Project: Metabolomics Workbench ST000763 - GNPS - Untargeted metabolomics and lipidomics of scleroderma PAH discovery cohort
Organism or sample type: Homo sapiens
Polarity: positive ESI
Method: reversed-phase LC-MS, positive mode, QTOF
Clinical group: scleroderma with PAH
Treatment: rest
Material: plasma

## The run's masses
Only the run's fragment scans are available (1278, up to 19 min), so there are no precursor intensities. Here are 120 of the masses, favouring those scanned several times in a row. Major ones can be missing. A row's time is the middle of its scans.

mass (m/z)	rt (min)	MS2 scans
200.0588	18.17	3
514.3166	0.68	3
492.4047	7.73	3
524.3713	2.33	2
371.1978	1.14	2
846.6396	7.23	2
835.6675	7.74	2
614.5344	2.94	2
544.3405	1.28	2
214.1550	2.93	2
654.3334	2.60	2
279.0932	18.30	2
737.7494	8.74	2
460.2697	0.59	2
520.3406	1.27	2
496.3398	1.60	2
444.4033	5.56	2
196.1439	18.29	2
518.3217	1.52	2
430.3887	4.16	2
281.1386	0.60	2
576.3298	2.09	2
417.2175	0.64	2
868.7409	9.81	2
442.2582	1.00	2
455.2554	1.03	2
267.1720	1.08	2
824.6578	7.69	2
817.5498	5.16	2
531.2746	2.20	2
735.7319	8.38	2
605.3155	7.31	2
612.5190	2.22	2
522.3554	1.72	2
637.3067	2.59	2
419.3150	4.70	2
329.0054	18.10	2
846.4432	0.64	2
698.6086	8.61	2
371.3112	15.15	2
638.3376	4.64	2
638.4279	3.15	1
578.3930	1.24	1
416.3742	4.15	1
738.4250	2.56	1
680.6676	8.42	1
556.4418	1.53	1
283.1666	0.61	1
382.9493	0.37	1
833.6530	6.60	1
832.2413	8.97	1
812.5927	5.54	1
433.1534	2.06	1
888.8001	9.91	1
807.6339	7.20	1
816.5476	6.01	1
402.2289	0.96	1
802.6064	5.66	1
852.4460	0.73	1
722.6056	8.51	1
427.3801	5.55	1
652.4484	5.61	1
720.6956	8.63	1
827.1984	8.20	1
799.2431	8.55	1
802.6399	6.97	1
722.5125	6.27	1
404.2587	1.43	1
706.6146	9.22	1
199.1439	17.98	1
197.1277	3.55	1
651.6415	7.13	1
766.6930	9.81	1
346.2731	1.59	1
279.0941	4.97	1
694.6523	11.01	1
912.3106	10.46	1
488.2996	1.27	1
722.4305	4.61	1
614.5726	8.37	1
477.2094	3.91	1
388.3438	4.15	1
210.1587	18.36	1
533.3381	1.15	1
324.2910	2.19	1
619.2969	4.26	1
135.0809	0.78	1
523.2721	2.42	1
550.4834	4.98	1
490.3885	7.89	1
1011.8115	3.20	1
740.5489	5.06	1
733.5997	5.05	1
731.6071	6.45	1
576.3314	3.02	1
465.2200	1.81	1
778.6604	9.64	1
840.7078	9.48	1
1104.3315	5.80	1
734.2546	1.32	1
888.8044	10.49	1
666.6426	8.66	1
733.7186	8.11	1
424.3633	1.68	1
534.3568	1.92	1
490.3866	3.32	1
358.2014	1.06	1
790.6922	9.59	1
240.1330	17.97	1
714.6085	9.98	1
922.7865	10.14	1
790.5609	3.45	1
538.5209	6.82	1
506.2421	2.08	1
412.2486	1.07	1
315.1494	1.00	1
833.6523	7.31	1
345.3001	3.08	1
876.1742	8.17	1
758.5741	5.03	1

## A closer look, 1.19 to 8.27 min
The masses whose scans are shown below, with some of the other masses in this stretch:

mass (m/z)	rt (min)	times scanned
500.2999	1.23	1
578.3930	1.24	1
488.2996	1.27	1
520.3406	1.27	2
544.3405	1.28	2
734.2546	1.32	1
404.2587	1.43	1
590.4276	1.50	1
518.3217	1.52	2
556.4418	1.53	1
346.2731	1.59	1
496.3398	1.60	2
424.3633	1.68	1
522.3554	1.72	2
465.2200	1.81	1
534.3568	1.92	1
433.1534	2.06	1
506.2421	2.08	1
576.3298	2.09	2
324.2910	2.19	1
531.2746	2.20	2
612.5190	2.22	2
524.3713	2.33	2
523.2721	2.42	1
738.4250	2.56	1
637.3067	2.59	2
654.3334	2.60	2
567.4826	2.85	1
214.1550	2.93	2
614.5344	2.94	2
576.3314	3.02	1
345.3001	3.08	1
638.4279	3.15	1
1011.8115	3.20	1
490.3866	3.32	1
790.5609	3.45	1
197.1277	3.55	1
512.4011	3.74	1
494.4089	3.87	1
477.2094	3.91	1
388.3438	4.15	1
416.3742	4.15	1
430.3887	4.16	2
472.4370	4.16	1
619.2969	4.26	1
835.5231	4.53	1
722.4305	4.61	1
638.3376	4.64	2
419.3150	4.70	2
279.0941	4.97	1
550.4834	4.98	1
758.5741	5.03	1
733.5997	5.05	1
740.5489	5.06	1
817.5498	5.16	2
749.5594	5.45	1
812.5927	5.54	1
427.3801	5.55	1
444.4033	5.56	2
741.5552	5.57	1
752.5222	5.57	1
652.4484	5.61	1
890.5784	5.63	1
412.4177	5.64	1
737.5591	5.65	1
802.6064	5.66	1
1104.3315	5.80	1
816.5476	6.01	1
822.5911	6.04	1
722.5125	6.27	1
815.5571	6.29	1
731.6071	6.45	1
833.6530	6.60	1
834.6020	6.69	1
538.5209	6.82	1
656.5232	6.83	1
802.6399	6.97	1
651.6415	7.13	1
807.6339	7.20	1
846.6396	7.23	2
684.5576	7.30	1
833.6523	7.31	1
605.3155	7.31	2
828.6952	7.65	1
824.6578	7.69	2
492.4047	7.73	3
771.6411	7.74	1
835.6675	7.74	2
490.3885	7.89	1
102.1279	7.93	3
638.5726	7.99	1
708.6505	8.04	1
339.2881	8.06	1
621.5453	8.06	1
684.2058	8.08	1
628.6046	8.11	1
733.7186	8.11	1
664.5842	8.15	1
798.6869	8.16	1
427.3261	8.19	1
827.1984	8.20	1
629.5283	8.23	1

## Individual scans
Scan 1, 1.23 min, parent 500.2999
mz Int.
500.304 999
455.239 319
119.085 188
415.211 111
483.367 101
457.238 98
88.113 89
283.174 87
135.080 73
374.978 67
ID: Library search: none. No formula scored well. Low-mass fragments fit 119.085 C9H11+, 88.113 C5H14N+.

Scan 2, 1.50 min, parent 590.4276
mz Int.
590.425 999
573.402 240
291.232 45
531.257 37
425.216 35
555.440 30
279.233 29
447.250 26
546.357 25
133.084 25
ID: Likely formula C31H56O9 ([M+NH4]+, ion C31H60NO9+). This scan alone may not settle the call.
Possible structures for C31H56O9 [M+NH4]+ (probability): CCCCCCCCCc1ccc(OCCOCCOCCOCCOCCOCCOCCOCCO)cc1, p=25%; not listed, p=75%
Annotated peaks: 279.233 = C18H31O2+; 291.232 = C19H31O2+; 573.402 = C31H57O9+ (loss of NH3); 590.425 = precursor

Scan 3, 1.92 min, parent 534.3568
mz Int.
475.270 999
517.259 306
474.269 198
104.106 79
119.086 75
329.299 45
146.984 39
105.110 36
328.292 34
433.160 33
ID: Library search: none. No formula scored well. Low-mass fragments fit 119.086 C9H11+, 104.106 C5H14NO+.

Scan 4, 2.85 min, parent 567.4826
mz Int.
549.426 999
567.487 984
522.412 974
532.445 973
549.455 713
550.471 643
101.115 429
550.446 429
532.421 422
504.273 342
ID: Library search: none. No formula scored well. Precursor loses H2O + NH3 to 532.445.

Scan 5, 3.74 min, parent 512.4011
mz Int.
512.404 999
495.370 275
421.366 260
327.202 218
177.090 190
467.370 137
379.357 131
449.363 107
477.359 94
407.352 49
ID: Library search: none. No formula scored well.

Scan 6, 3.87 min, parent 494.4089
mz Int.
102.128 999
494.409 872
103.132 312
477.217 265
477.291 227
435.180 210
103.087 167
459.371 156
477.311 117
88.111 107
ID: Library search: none. No formula scored well. Precursor loses H2O + NH3 to 459.371. Low-mass fragments fit 103.087 C4H11N2O+, 102.128 C6H16N+, 88.111 C5H14N+.

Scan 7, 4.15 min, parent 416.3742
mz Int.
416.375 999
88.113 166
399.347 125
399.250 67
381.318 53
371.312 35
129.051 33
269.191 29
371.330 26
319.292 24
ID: Composition C24H50NO4+; not identified further. Class: Fatty Acyls.
Annotated peaks: 399.347 = C24H47O4+ (loss of NH3); 416.375 = precursor

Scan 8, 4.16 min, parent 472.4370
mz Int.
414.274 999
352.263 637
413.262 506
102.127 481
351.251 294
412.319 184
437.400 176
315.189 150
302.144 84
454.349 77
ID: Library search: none. No formula scored well. Precursor loses H2O + NH3 to 437.400. Low-mass fragments fit 102.127 C6H16N+.

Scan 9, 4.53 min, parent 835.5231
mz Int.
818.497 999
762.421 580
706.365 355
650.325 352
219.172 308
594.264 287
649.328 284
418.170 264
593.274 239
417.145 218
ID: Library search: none. No formula scored well. Precursor loses NH3 to 818.497.

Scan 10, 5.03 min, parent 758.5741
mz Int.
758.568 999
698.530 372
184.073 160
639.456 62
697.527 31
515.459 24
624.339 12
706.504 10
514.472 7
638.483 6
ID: [M+H]+ of PC 34:2, C42H80NO8P.
Annotated peaks: 184.073 = C5H15NO4P+; 515.459 = C31H64O3P+; 698.530 = C40H75O7P+•; 758.568 = precursor

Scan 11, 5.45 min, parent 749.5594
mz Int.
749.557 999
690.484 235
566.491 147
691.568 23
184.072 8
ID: Likely formula C41H79N2O6P ([M+Na]+, ion C41H79N2NaO6P+). Class: Sphingolipids.
Annotated peaks: 690.484 = C38H70NNaO6P+ (loss of C3H9N); 749.557 = precursor

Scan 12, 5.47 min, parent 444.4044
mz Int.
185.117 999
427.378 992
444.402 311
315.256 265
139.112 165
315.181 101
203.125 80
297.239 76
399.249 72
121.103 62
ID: Composition C26H54NO4+; not identified further. This ion alone may not settle the call.
Annotated peaks: 139.112 = C9H15O+; 185.117 = C10H17O3+; 427.378 = C26H51O4+ (loss of NH3); 444.402 = precursor

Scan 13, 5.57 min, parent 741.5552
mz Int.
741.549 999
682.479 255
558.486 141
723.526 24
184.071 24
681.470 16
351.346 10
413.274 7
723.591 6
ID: Likely formula C39H79N2O7P ([M+Na]+, ion C39H79N2NaO7P+). Class: Sphingolipids.
Annotated peaks: 682.479 = C36H70NNaO7P+ (loss of C3H9N); 741.549 = precursor

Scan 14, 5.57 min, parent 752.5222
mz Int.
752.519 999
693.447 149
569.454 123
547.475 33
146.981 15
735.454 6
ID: Likely formula C40H76NO8P ([M+Na]+, ion C40H76NNaO8P+). Class: Glycerophospholipids.
Annotated peaks: 547.475 = C35H63O4+; 693.447 = C37H67NaO8P+ (loss of C3H9N); 752.519 = precursor

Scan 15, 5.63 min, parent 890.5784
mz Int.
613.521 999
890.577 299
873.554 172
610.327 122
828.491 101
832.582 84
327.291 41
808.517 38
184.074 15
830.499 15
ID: Level 3: PI 37:4 | C46H81O13P | [M+NH4]+.
Annotated peaks: 327.291 = C20H39O3+; 613.521 = C40H69O4+; 873.554 = C46H82O13P+ (loss of NH3); 890.577 = precursor

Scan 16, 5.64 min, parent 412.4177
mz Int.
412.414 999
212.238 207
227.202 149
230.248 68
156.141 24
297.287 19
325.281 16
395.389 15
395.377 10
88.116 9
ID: Likely formula C26H53NO2 ([M+H]+, ion C26H54NO2+).
Possible structures for C26H53NO2 [M+H]+ (probability): N-dodecyl-N-(2-hydroxyethyl)dodecanamide, CCCCCCCCCCCCN(CCO)C(=O)CCCCCCCCCCC, p=18%; CCCCCCCCCCCCNCCOC(=O)CCCCCCCCCCC (in silico), p=5%; not listed, p=77%
Annotated peaks: 212.238 = C14H30N+; 227.202 = C14H27O2+; 230.248 = C14H32NO+; 395.389 = C26H51O2+ (loss of NH3); 412.414 = precursor

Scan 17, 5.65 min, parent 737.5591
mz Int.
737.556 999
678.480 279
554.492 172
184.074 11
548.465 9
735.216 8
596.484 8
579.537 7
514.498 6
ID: Likely formula C40H79N2O6P ([M+Na]+, ion C40H79N2NaO6P+).
Annotated peaks: 678.480 = C37H70NNaO6P+ (loss of C3H9N); 737.556 = precursor

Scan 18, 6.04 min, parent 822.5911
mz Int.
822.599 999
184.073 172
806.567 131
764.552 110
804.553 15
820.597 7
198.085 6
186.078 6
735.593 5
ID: Tentative composition C47H83NO8P+.

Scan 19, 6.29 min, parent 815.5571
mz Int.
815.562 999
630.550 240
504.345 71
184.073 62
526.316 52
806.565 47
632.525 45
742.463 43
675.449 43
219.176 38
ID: Tentative composition C46H81NaO8P+. This ion alone may not settle the call.
Annotated peaks: 219.176 = C15H23O+; 526.316 = C30H48NaO4P+•; 815.562 = precursor

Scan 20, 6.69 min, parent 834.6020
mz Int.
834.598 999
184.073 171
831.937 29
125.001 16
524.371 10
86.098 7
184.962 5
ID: [M+H]+ of PC 40:6, C48H84NO8P (rule-based lipid annotation). Sum composition; the individual chains are not resolved.
Annotated peaks: 125.001 = C2H6O4P+; 184.073 = C5H15NO4P+; 834.598 = precursor

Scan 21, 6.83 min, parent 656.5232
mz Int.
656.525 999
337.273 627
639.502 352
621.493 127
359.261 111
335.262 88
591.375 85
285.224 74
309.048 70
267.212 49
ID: Level 3: DG 18:2_20:5 | C41H66O5 | [M+NH4]+.
Annotated peaks: 267.212 = C20H27+; 285.224 = C20H29O+; 335.262 = C24H33N+•; 337.273 = C21H37O3+; 621.493 = C41H65O4+ (loss of H2O + NH3); 639.502 = C41H67O5+ (loss of NH3); 656.525 = precursor

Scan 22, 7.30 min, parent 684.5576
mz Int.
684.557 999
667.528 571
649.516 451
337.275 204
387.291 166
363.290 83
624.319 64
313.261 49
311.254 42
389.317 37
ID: Fragments are those of a diacylglycerol. Mass fits DG 40:7, C43H70O5, as [M+NH4]+.
Annotated peaks: 337.275 = C21H37O3+; 363.290 = C23H39O3+; 387.291 = C25H39O3+; 649.516 = C43H69O4+ (loss of H2O + NH3); 667.528 = C43H71O5+ (loss of NH3); 684.557 = precursor

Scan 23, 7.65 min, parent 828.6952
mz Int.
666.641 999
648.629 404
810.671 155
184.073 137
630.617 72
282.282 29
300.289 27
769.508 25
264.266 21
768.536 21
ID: Likely formula C48H93NO9 ([M+H]+, ion C48H94NO9+). Class: Sphingolipids.
Annotated peaks: 630.617 = C42H80NO2+; 648.629 = C42H82NO3+; 666.641 = C42H84NO4+

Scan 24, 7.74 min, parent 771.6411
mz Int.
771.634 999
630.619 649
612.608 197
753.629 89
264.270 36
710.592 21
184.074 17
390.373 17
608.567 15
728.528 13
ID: Likely formula C44H87N2O6P ([M+H]+, ion C44H88N2O6P+). Class: Organic phosphoric acids and derivatives.
Annotated peaks: 264.270 = C18H34N+; 612.608 = C42H78NO+; 630.619 = C42H80NO2+; 753.629 = C44H86N2O5P+ (loss of H2O); 771.634 = precursor

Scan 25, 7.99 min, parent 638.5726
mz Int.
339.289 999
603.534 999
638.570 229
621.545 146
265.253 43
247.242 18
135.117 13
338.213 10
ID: diacylglycerol; DG 18:1_18:1; C39H72O5; [M+NH4]+.
Annotated peaks: 265.253 = C18H33O+; 339.289 = C21H39O3+; 603.534 = C39H71O4+ (loss of H2O + NH3); 621.545 = C39H73O5+ (loss of NH3); 638.570 = precursor

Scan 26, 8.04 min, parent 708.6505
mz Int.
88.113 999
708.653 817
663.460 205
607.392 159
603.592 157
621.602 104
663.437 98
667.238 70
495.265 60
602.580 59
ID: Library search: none. Ranked ion formulas (unconfirmed): C44H86NO5+ 0.28. Low-mass fragments fit 88.113 C5H14N+.

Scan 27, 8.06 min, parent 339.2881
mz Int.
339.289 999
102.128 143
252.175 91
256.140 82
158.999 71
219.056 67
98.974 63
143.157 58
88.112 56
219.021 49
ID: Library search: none. No formula scored well. Low-mass fragments fit 102.128 C6H16N+, 88.112 C5H14N+.

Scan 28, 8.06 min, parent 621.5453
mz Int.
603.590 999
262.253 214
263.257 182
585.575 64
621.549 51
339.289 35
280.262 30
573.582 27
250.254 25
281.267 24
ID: Comes out with scan 25, and the two masses fit one molecule, C39H72O5, as [M+NH4]+ there and [M+H]+ here. The ion is then C39H73O5+.

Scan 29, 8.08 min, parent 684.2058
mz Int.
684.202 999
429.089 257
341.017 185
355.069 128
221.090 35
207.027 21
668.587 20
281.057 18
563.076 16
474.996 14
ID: Reads as siloxane background ion.

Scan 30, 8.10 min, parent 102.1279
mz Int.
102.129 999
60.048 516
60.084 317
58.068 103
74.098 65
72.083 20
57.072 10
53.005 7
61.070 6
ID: Tentative composition C6H16N+. Possibly formed in the source.

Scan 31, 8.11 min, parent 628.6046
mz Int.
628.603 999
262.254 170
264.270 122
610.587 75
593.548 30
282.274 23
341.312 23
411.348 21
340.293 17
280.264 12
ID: Composition C42H78NO2+; not identified further. This scan alone may not settle the call.
Annotated peaks: 262.254 = C18H32N+; 264.270 = C18H34N+; 280.264 = C18H34NO+; 628.603 = precursor

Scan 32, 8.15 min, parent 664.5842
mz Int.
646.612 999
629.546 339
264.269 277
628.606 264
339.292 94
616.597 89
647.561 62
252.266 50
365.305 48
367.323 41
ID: Composition C41H78NO5+; not identified further. This scan alone may not settle the call. Some main peaks are unassigned, so the spectrum may be mixed.

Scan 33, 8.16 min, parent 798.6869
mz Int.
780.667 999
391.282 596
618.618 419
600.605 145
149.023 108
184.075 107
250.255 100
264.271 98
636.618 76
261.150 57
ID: Likely formula C47H91NO8 ([M+H]+, ion C47H92NO8+).
Annotated peaks: 149.023 = C8H5O3+; 184.075 = C12H10NO+; 250.255 = C17H32N+; 261.150 = C16H21O3+; 264.271 = C18H34N+; 391.282 = C24H39O4+; 600.605 = C41H78NO+; 618.618 = C41H80NO2+; 780.667 = C47H90NO7+ (loss of H2O)

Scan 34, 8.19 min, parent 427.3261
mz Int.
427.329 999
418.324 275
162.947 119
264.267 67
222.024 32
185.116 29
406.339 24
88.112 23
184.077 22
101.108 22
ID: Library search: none. No formula scored well. Low-mass fragments fit 101.108 C5H13N2+, 88.112 C5H14N+.

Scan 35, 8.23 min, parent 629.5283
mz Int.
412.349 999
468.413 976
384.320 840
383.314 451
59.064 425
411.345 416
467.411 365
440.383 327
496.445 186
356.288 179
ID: Composition C39H74KO3+; not identified further. This ion alone may not settle the call.

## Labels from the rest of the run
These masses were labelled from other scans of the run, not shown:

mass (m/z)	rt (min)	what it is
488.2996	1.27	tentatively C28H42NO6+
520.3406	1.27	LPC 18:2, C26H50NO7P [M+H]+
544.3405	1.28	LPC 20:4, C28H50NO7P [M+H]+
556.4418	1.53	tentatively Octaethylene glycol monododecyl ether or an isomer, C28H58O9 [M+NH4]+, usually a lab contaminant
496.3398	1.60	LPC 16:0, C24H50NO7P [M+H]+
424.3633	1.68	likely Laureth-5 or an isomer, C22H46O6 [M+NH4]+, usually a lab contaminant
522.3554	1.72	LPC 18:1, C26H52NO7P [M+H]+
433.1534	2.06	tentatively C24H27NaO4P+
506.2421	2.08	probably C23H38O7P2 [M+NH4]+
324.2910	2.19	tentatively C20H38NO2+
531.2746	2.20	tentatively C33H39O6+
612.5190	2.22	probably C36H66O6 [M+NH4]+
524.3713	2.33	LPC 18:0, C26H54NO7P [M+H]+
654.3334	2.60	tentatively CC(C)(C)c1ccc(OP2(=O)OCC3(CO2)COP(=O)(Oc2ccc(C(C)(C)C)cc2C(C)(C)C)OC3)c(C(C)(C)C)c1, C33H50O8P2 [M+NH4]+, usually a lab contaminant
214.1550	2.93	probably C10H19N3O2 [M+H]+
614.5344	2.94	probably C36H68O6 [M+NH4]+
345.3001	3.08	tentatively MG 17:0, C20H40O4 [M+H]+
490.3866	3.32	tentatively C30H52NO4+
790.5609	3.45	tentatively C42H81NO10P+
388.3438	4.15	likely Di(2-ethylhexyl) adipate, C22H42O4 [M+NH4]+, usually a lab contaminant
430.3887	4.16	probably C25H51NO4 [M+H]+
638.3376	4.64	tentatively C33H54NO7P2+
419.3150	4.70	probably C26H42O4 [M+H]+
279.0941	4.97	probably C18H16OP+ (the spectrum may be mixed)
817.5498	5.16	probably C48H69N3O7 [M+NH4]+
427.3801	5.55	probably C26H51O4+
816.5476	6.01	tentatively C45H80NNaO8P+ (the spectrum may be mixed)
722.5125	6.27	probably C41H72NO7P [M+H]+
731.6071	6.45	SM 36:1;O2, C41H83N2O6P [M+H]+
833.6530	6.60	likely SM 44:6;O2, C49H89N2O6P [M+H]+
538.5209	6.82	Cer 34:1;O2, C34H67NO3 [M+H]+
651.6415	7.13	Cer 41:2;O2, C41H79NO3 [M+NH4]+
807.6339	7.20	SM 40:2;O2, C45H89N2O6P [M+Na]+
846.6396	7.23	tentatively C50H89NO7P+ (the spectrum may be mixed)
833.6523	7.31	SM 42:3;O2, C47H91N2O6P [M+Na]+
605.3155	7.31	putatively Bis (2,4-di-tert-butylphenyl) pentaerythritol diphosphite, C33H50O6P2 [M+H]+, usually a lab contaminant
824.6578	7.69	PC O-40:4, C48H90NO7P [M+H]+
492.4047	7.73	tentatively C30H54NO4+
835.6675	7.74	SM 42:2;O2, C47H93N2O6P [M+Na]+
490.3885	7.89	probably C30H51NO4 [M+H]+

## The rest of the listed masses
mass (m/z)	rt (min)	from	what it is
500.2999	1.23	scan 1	unknown
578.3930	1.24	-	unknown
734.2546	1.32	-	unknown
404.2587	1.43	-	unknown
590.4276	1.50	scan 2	probably C31H56O9 [M+NH4]+
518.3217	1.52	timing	probably [M+Na]+ of the molecule that gives 496.3398 (LPC 16:0)
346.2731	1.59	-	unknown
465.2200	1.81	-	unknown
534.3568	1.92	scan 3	unknown
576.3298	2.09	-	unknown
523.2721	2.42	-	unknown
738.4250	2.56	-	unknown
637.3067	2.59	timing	probably [M+H]+ of the molecule that gives 654.3334 (C33H50O8P2), usually a lab contaminant
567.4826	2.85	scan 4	unknown
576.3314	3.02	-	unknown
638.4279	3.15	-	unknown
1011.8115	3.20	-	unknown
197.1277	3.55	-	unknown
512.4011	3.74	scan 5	unknown
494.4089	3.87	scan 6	unknown
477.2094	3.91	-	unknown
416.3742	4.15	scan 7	C24H50NO4+
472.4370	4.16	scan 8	unknown
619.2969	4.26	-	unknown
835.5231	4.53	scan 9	unknown
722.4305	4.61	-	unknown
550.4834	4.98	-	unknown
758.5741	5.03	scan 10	PC 34:2, C42H80NO8P [M+H]+
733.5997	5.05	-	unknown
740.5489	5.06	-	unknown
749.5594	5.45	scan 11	probably C41H79N2O6P [M+Na]+
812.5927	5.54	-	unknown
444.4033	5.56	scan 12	probably C26H54NO4+
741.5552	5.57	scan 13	probably C39H79N2O7P [M+Na]+
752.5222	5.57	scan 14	probably C40H76NO8P [M+Na]+
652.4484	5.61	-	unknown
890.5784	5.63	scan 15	PI 37:4, C46H81O13P [M+NH4]+
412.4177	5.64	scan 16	probably C26H53NO2 [M+H]+
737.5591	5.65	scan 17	probably C40H79N2O6P [M+Na]+
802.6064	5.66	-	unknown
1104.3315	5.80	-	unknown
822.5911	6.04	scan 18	perhaps an isotope peak of C47H83NO8P+
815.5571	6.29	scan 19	tentatively C46H81NaO8P+
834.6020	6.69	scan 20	PC 40:6, C48H84NO8P [M+H]+
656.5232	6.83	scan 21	DG 18:2_20:5, C41H66O5 [M+NH4]+
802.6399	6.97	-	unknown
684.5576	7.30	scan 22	DG 40:7, C43H70O5 [M+NH4]+
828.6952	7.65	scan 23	probably C48H93NO9 [M+H]+
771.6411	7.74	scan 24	probably C44H87N2O6P [M+H]+
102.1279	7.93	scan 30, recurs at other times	tentatively C6H16N+ (perhaps background, or a peak's tail)
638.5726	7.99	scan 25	DG 18:1_18:1, C39H72O5 [M+NH4]+
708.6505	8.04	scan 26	unknown
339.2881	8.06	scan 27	unknown
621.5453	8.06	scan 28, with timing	probably [M+H]+ of the molecule that gives 638.5726 (DG 18:1_18:1)
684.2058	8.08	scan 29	probably a siloxane background ion
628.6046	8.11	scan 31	probably C42H78NO2+
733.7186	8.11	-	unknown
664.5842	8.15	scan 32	probably C41H78NO5+ (the spectrum may be mixed)
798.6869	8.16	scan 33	probably C47H91NO8 [M+H]+
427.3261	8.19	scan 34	unknown
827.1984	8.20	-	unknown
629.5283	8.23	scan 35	probably C39H74KO3+

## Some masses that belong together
- At 1.60 min, 2 masses probably come from one molecule, LPC 16:0 (C24H50NO7P): 496.3398 [M+H]+ and 518.3217 [M+Na]+.
- At 2.60 min, 2 masses probably come from one molecule, tentatively CC(C)(C)c1ccc(OP2(=O)OCC3(CO2)COP(=O)(Oc2ccc(C(C)(C)C)cc2C(C)(C)C)OC3)c(C(C)(C)C)c1 (C33H50O8P2), usually a lab contaminant: 654.3334 [M+NH4]+ and 637.3067 [M+H]+.
- At 7.99 min, 2 masses probably come from one molecule, DG 18:1_18:1 (C39H72O5): 638.5726 [M+NH4]+ and 621.5453 [M+H]+.